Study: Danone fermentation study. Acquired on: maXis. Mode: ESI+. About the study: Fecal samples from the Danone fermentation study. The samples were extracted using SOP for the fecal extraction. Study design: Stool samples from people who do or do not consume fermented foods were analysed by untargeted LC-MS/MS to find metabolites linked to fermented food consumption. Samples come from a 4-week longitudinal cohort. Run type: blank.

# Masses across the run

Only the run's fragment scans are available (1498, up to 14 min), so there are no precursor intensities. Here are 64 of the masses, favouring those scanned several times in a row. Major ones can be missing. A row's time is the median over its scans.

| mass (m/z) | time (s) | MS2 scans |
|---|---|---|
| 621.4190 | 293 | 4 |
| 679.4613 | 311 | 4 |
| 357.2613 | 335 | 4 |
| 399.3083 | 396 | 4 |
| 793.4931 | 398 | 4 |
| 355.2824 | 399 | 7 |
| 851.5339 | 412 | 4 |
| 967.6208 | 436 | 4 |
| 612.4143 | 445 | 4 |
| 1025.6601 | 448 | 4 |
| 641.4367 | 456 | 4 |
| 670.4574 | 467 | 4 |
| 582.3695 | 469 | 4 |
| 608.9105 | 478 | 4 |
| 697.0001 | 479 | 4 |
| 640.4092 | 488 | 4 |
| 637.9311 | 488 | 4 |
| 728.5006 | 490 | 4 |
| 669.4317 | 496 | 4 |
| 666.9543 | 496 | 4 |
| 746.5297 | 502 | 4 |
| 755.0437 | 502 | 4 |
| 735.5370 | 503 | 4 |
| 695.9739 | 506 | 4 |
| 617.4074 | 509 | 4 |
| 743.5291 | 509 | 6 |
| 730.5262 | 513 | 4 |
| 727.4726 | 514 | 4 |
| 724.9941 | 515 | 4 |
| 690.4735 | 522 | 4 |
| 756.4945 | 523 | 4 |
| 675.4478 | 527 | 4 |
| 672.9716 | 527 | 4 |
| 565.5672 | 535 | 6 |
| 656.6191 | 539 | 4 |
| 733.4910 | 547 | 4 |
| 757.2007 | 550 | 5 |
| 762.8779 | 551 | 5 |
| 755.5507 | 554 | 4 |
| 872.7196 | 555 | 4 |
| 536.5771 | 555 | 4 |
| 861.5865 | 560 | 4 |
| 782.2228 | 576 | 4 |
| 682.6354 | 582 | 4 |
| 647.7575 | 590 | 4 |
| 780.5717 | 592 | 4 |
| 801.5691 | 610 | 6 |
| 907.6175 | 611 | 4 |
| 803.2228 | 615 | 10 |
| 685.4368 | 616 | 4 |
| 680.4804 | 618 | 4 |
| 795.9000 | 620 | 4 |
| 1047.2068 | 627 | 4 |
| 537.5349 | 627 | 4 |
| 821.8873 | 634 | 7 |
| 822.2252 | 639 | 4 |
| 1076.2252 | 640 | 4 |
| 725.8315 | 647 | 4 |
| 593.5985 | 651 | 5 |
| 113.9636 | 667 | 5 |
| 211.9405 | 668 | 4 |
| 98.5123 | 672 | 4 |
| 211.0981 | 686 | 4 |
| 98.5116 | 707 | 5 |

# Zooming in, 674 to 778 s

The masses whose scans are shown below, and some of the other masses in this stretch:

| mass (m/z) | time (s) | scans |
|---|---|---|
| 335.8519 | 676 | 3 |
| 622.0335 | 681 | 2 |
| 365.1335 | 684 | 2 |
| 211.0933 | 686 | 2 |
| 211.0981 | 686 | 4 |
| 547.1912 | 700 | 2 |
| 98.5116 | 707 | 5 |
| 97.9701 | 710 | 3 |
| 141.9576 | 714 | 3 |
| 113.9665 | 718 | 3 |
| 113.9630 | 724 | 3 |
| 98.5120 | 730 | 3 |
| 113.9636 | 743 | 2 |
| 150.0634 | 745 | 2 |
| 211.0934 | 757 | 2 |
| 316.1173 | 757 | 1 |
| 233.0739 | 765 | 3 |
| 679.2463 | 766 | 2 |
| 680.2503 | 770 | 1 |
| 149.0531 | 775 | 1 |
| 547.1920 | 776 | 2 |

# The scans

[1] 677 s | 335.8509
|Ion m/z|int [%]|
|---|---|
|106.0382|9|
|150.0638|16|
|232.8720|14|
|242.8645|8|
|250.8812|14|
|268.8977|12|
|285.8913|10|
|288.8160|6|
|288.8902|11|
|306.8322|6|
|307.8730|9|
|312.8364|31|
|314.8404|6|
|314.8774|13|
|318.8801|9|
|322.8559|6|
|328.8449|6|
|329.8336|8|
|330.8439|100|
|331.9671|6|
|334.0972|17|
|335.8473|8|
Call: Reads as inorganic or metal-containing ion. (p = 0.65)

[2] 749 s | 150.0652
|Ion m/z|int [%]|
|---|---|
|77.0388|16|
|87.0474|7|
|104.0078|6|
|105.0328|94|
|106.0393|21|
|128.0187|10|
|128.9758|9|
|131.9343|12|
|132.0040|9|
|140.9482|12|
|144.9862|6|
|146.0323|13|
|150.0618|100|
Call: Best ion formula, uncertain: C7H8N3O+. A better scan would help confirm this.

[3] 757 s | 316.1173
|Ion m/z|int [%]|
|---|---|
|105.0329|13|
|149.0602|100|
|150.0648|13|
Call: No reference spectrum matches. Formula candidates: C17H18NO5+, score 0.84. Top candidate: [M+H]+ of C17H17NO5. If C17H18NO5+: peaks explained: 149.0602 C9H9O2+, 105.0329 C7H5O+.

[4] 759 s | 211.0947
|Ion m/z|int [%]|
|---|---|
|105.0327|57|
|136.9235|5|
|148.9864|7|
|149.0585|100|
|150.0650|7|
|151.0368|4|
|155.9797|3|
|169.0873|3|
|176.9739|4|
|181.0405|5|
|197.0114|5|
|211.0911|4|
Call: Best ion formula, uncertain: C9H16NaO4+. A better scan would help confirm this.

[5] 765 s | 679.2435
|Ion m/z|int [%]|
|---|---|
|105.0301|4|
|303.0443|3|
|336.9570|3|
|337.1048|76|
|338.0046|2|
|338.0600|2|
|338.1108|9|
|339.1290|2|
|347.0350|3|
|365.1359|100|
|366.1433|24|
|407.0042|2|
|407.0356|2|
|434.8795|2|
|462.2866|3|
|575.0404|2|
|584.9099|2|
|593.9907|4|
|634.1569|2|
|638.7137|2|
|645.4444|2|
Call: Best ion formula, uncertain: C35H35N8O5S+. A better scan would help confirm this. (p = 0.73).
Structure candidates for C35H34N8O5S [M+H]+, most likely first:
[C-]#[N+]C(=Cc1cc2c(s1)-c1ccc(N(C)CCOC(=O)NCc3ccc(COc4nc(N)nc5nc[nH]c45)cc3)cc1C2(C)C)C(=O)OC 0.19
COC(=O)C(C#N)=Cc1cc2c(s1)-c1ccc(N(C)CCOC(=O)NCc3ccc(COc4nc(N)nc5nc[nH]c45)cc3)cc1C2(C)C 0.10
something else 0.71
Annotated peaks:
366.1433: C20H20N3O4+

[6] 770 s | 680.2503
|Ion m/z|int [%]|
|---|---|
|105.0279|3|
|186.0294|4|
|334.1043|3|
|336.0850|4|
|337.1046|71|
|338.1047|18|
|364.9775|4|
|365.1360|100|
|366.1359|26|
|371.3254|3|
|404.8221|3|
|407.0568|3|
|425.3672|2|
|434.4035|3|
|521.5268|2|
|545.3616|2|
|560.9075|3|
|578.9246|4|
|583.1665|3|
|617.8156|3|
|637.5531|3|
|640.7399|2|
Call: Best ion formula, uncertain: C35H35N8O5S+. What was isolated is the M+1 isotope of that ion. (p = 0.54)

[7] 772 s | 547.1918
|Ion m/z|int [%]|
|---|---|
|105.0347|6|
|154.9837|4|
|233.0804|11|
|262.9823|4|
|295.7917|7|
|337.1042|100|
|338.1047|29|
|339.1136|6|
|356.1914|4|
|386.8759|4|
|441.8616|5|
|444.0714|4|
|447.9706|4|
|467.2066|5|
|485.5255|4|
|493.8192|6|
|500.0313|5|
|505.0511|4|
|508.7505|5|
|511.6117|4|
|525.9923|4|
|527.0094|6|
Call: Best ion formula, uncertain: C30H31N2O6S+. A better scan would help confirm this. (p = 0.70).
Annotated peaks:
233.0804: C13H13O4+
337.1042: C24H17S+
339.1136: C22H15N2O2+

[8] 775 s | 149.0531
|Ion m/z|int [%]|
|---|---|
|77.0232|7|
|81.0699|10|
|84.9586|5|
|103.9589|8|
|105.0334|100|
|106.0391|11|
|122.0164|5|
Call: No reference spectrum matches. No confident formula.

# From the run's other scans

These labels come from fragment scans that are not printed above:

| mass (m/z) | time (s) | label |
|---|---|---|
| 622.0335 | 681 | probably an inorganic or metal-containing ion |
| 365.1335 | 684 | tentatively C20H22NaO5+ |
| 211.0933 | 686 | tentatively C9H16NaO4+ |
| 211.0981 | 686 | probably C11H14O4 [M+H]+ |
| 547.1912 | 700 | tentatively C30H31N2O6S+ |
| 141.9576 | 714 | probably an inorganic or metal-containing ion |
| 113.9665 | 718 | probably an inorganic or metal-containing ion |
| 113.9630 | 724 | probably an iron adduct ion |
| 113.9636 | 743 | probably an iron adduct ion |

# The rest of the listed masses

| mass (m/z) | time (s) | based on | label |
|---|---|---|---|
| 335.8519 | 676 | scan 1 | probably an inorganic or metal-containing ion |
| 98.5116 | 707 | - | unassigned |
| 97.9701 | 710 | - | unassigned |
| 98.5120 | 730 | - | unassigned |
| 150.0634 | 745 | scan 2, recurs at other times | tentatively C7H8N3O+ (perhaps background, or a peak's tail) |
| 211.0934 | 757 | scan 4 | tentatively C9H16NaO4+ |
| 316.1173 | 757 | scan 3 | unassigned |
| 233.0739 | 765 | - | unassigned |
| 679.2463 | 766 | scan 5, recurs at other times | tentatively C35H35N8O5S+ (perhaps background, or a peak's tail) |
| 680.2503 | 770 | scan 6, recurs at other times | perhaps an isotope peak of C35H35N8O5S+ (perhaps background, or a peak's tail) |
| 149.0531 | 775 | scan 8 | unassigned |
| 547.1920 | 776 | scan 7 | tentatively C30H31N2O6S+ |